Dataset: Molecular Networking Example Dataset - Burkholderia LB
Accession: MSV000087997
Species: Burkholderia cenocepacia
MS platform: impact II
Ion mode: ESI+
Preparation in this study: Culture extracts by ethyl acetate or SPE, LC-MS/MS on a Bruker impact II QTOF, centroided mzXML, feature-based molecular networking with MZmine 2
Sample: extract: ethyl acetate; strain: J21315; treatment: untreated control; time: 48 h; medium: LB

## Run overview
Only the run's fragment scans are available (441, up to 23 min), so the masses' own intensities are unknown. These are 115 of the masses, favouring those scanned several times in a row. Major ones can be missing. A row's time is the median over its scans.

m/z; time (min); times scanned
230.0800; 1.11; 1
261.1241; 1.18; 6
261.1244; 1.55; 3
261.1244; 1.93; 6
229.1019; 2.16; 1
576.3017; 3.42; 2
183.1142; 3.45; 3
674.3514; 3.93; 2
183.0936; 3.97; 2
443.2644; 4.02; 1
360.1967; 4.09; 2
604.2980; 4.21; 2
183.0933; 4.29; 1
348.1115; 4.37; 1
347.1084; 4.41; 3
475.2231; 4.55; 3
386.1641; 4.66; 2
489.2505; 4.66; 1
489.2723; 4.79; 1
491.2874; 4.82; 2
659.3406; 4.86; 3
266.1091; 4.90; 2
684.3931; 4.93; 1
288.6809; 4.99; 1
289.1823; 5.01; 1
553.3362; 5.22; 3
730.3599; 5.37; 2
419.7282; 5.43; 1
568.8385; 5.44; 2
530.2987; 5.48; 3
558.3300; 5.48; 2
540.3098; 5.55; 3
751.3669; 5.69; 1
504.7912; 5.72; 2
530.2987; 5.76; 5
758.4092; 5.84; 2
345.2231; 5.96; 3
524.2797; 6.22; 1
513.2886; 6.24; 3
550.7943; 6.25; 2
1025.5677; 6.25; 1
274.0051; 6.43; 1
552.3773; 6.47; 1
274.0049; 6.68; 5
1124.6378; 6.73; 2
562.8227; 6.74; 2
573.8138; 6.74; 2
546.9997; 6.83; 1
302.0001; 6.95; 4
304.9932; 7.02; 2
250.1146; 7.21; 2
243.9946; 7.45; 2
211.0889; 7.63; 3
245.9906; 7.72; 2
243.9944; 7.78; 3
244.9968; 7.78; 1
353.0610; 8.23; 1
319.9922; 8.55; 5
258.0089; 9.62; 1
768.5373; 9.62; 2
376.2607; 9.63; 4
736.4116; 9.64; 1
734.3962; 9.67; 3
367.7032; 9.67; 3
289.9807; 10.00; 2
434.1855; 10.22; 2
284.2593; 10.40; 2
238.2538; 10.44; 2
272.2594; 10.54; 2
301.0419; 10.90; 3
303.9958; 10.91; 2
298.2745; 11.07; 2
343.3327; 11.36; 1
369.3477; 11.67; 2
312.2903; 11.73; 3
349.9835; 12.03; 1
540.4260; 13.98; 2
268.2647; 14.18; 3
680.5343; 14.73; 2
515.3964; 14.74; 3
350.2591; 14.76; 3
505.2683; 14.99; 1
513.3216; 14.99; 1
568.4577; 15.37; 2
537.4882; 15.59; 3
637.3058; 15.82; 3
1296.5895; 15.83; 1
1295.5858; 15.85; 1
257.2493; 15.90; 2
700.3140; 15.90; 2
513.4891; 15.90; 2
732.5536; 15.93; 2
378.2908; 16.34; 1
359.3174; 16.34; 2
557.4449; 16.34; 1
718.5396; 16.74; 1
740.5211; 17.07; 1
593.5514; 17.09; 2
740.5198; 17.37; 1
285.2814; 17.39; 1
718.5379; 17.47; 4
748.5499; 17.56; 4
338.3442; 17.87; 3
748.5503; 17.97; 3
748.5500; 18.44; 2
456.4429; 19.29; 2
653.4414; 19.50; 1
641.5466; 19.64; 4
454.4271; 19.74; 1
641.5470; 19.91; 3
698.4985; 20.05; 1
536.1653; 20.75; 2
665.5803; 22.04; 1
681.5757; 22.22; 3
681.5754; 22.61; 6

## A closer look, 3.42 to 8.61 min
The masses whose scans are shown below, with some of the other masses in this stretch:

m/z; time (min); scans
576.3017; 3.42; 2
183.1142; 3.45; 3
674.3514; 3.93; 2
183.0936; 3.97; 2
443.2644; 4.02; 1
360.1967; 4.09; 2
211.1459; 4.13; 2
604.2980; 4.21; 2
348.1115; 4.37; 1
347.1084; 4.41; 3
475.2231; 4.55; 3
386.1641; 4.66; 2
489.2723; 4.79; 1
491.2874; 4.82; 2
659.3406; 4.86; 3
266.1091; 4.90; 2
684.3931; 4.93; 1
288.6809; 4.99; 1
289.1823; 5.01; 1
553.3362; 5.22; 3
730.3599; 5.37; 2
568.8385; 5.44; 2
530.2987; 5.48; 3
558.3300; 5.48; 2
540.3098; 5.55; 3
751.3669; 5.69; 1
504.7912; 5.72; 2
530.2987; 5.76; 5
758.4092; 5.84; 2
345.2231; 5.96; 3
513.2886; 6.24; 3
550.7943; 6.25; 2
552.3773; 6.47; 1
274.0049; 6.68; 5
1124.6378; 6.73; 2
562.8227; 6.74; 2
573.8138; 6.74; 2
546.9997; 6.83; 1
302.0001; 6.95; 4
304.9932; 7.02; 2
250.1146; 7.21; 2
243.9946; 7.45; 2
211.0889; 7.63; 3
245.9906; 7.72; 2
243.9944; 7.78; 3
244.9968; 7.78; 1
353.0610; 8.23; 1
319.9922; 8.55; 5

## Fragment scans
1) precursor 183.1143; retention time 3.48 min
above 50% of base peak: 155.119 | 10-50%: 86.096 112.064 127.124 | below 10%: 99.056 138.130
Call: C9H15N2O2+; most likely C9H14N2O2 as [M+H]+. No structure assigned. Estimated probability 0.77.
Peak assignments: 86.096 C5H12N+ (loss of C4H3NO2) | 99.056 C4H7N2O+ (loss of C5H8O) | 127.124 C7H15N2+ (loss of C2O2) | 155.119 C8H15N2O+ (loss of CO)
Candidates for C9H14N2O2 [M+H]+, with the chance of each: Cyclo(dehydroala-Leu), C=C1NC(=O)C(CC(C)C)NC1=O (0.25) | Brevibactin B, CC=C1NC(=O)C(C(C)C)NC1=O (0.04) | not listed (0.71)

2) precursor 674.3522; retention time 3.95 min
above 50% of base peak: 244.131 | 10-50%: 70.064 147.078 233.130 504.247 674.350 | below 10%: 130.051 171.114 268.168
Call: Tentatively CC(N)C(=O)NC(C(=O)N1CCCC1C(=O)NC(Cc1ccc(O)cc1)C(=O)N1CCCC1C(=O)NC(CCC(N)=O)C(=O)O)C(C)C or a related isomer (C32H47N7O9, [M+H]+). Estimated probability 0.51.
Peak assignments: 70.064 C4H8N+ | 147.078 C5H11N2O3+ | 171.114 C8H15N2O2+ | 674.350 C32H48N7O9+ precursor

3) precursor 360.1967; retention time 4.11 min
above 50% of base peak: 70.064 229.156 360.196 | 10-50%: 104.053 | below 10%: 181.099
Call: C16H30N3O4S+; most likely C16H29N3O4S as [M+H]+. No structure assigned. Estimated probability 1.00.
Peak assignments: 70.064 C4H8N+ | 104.053 C4H10NS+ | 360.196 C16H30N3O4S+ precursor
Candidates for C16H29N3O4S [M+H]+, with the chance of each: Met-Pro-Ile, CCC(C)C(NC(=O)C1CCCN1C(=O)C(N)CCSC)C(=O)O (0.14) | Met-Pro-Leu, CSCCC(N)C(=O)N1CCCC1C(=O)NC(CC(C)C)C(=O)O (0.09) | not listed (0.77)

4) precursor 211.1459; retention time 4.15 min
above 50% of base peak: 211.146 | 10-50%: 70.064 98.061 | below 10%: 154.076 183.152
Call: Best ion formula, uncertain: C11H19N2O2+. This scan alone may not settle the call. Estimated probability 0.65.
Peak assignments: 70.064 C4H8N+ | 98.061 C5H8NO+ | 211.146 C11H19N2O2+ precursor
Candidates for C11H18N2O2 [M+H]+, with the chance of each: Cyclo(proline-leucine), CC(C)CC1NC(=O)C2CCCN2C1=O (0.28) | not listed (0.72)

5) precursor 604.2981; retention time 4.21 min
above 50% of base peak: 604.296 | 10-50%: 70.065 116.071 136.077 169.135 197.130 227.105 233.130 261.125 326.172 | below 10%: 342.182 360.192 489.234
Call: The ion is C29H42N5O9+. Estimated probability 1.00.
Peak assignments: 70.065 C4H8N+ | 116.071 C5H10NO2+ | 136.077 C8H10NO+ | 342.182 C19H24N3O3+ | 489.234 C24H33N4O7+ | 604.296 C29H42N5O9+ precursor

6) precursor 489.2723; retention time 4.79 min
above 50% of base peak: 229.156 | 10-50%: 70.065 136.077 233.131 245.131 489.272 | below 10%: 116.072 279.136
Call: Tentatively CC(C)CC(N)C(=O)N1CCCC1C(=O)NC(Cc1ccc(O)cc1)C(=O)N1CCCC1C(=O)O or a related isomer (C25H36N4O6, [M+H]+). Estimated probability 0.51. Class: Polypeptides.
Peak assignments: 70.065 C4H8N+ | 116.072 C5H10NO2+ | 233.131 C18H17+ | 245.131 C19H17+ | 489.272 C25H37N4O6+ precursor
Candidates for C25H36N4O6 [M+H]+, with the chance of each: CC(C)CC(N)C(=O)N1CCCC1C(=O)NC(Cc1ccc(O)cc1)C(=O)N1CCCC1C(=O)O (0.11) | not listed (0.89)

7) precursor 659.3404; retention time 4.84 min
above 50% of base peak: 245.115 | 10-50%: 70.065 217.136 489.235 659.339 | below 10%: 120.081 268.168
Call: [M+H]+ of C32H46N6O9; probably CC(NC(=O)C(N)C(C)C)C(=O)N1CCCC1C(=O)NC(Cc1ccccc1)C(=O)N1CCCC1C(=O)NC(CCC(=O)O)C(=O)O or a near isomer. Estimated probability 0.73.
Peak assignments: 70.065 C4H8N+ | 659.339 C32H47N6O9+ precursor

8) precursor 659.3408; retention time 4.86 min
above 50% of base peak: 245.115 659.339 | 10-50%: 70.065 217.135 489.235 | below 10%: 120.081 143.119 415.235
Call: [M+H]+ of C32H46N6O9; probably CC(NC(=O)C(N)C(C)C)C(=O)N1CCCC1C(=O)NC(Cc1ccccc1)C(=O)N1CCCC1C(=O)NC(CCC(=O)O)C(=O)O or a near isomer. Estimated probability 0.72. Class: Carboxylic acids and derivatives.
Peak assignments: 70.065 C4H8N+ | 217.135 C13H17N2O+ | 659.339 C32H47N6O9+ precursor

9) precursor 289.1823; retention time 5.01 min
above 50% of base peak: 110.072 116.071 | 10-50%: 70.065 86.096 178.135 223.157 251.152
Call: Small ions: 86.096 C5H12N+, 70.065 C4H8N+.

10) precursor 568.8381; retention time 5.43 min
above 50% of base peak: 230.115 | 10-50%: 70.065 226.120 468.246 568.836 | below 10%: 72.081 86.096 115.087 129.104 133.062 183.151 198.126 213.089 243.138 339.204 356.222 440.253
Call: Small ions: 129.104 C6H13N2O+, 70.065 C4H8N+.

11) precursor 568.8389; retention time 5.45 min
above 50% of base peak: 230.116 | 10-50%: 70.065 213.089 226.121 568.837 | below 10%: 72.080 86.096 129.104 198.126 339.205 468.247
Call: Small ions: 129.104 C6H13N2O+, 70.065 C4H8N+.

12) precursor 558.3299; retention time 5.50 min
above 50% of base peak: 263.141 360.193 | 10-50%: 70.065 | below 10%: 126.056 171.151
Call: [M+H]+ of C29H43N5O6; probably CC(C)C(N)C(=O)NC(C(=O)N1CCCC1C(=O)N1CCCC1C(=O)NC(Cc1ccccc1)C(=O)O)C(C)C or a near isomer. Estimated probability 0.78.
Peak assignments: 70.065 C4H8N+ | 126.056 C6H8NO2+ | 360.193 C19H26N3O4+

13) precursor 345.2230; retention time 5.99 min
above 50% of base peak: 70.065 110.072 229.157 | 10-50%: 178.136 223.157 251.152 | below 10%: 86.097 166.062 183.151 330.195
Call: Reads as magnesium adduct ion (MgC13H34N2O5Na+). Estimated probability 0.51.

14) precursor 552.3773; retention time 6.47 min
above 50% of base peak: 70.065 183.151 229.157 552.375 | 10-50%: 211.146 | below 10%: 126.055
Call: Best ion formula, uncertain: C28H50N5O6+. Estimated probability 0.86. Class: Carboxylic acids and derivatives.
Peak assignments: 70.065 C4H8N+ | 126.055 C6H8NO2+ | 211.146 C16H19+ | 552.375 C28H50N5O6+ precursor

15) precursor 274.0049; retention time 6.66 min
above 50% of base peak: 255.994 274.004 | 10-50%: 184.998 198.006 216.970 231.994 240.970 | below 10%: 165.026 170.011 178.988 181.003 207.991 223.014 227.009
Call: Likely 7-hydroxy-5,8-bis(methylsulanyl)-4H-1,4-benzothiazin-3-one, CSc1cc(O)c(SC)c2c1NC(=O)CS2 (C10H11NO2S3, [M+H]+).

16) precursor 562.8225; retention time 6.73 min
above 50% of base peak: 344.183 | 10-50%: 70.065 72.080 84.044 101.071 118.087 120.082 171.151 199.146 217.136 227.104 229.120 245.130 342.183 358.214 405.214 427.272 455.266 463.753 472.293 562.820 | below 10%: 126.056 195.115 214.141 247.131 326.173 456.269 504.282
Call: Small ions: 126.056 C6H8NO2+, 118.087 C5H12NO2+, 101.071 C4H9N2O+, 84.044 C4H6NO+, 72.080 C4H10N+, 70.065 C4H8N+.

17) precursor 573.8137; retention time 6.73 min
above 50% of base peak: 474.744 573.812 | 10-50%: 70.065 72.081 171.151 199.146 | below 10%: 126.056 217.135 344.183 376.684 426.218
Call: Small ions: 72.081 C4H10N+, 70.065 C4H8N+.

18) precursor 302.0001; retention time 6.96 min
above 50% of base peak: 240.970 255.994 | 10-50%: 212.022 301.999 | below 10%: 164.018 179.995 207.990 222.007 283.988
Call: Likely metal adduct ion. Estimated probability 0.57.

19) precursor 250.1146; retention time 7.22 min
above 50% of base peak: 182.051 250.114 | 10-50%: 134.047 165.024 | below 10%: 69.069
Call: C11H16N5S+; most likely C11H15N5S as [M+H]+. No structure assigned.

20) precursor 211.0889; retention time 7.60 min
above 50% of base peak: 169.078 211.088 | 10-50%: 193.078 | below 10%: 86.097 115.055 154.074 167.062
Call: Ranked ion formulas (unconfirmed): C10H15N2OS+ 0.80; C12H16ClO+ 0.09. The first would be C10H14N2OS as [M+H]+. If C10H15N2OS+: fragment formulas: 193.078 C10H13N2S+, 169.078 C8H13N2S+, 167.062 C8H11N2S+, 115.055 C9H7+. Mass differences fit H2O to 193.078, C2H2O to 169.078.

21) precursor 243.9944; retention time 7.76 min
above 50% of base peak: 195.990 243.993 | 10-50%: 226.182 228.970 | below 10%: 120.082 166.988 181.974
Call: C9H10NOS3+; most likely C9H9NOS3 as [M+H]+. No structure assigned.

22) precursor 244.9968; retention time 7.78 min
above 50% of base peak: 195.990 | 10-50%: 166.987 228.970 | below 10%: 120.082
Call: Best ion formula, uncertain: C9H10NOS3+. The selected precursor is its M+1 isotope peak.

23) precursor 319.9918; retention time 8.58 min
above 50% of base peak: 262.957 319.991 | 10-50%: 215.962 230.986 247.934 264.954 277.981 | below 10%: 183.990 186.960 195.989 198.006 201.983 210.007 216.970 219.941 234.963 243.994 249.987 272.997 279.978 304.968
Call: Likely inorganic or metal-containing ion. Estimated probability 0.80.

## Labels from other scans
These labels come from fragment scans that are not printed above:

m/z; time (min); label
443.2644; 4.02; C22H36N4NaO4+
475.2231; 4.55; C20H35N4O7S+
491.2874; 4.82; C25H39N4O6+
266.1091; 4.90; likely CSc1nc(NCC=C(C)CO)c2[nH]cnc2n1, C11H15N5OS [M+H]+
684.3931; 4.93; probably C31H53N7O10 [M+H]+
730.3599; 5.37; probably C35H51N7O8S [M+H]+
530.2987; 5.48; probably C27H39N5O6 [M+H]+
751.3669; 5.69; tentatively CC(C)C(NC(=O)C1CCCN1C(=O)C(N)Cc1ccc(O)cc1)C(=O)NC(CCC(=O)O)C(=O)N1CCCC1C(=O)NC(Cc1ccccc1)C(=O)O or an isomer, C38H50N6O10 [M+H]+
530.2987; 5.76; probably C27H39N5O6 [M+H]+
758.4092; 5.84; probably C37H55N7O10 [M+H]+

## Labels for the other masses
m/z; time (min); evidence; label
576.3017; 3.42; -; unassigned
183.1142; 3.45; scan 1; probably C9H14N2O2 [M+H]+
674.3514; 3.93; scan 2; tentatively CC(N)C(=O)NC(C(=O)N1CCCC1C(=O)NC(Cc1ccc(O)cc1)C(=O)N1CCCC1C(=O)NC(CCC(N)=O)C(=O)O)C(C)C or an isomer, C32H47N7O9 [M+H]+
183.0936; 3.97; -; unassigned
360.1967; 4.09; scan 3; probably C16H29N3O4S [M+H]+
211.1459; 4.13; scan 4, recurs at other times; tentatively C11H19N2O2+ (perhaps background, or a peak's tail)
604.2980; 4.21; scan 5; C29H42N5O9+
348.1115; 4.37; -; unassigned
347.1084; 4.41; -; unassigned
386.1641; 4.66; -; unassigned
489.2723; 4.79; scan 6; tentatively CC(C)CC(N)C(=O)N1CCCC1C(=O)NC(Cc1ccc(O)cc1)C(=O)N1CCCC1C(=O)O or an isomer, C25H36N4O6 [M+H]+
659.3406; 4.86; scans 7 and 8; likely CC(NC(=O)C(N)C(C)C)C(=O)N1CCCC1C(=O)NC(Cc1ccccc1)C(=O)N1CCCC1C(=O)NC(CCC(=O)O)C(=O)O or an isomer, C32H46N6O9 [M+H]+
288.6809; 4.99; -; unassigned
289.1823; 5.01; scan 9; unassigned
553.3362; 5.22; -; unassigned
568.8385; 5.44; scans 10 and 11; unassigned
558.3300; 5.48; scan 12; likely CC(C)C(N)C(=O)NC(C(=O)N1CCCC1C(=O)N1CCCC1C(=O)NC(Cc1ccccc1)C(=O)O)C(C)C or an isomer, C29H43N5O6 [M+H]+
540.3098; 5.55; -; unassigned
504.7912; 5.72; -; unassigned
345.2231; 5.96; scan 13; probably a magnesium adduct ion
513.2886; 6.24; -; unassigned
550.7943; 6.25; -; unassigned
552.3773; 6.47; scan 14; tentatively C28H50N5O6+
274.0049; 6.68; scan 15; likely 7-hydroxy-5,8-bis(methylsulanyl)-4H-1,4-benzothiazin-3-one, C10H11NO2S3 [M+H]+
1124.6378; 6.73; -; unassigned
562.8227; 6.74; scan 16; unassigned
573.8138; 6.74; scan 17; unassigned
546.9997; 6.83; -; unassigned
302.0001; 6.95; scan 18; probably a metal adduct ion
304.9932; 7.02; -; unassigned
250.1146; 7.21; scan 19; probably C11H15N5S [M+H]+
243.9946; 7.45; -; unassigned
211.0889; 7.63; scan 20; unassigned
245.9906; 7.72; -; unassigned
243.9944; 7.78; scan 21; probably C9H9NOS3 [M+H]+
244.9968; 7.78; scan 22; perhaps an isotope peak of C9H10NOS3+
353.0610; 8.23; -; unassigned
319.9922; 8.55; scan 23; probably an inorganic or metal-containing ion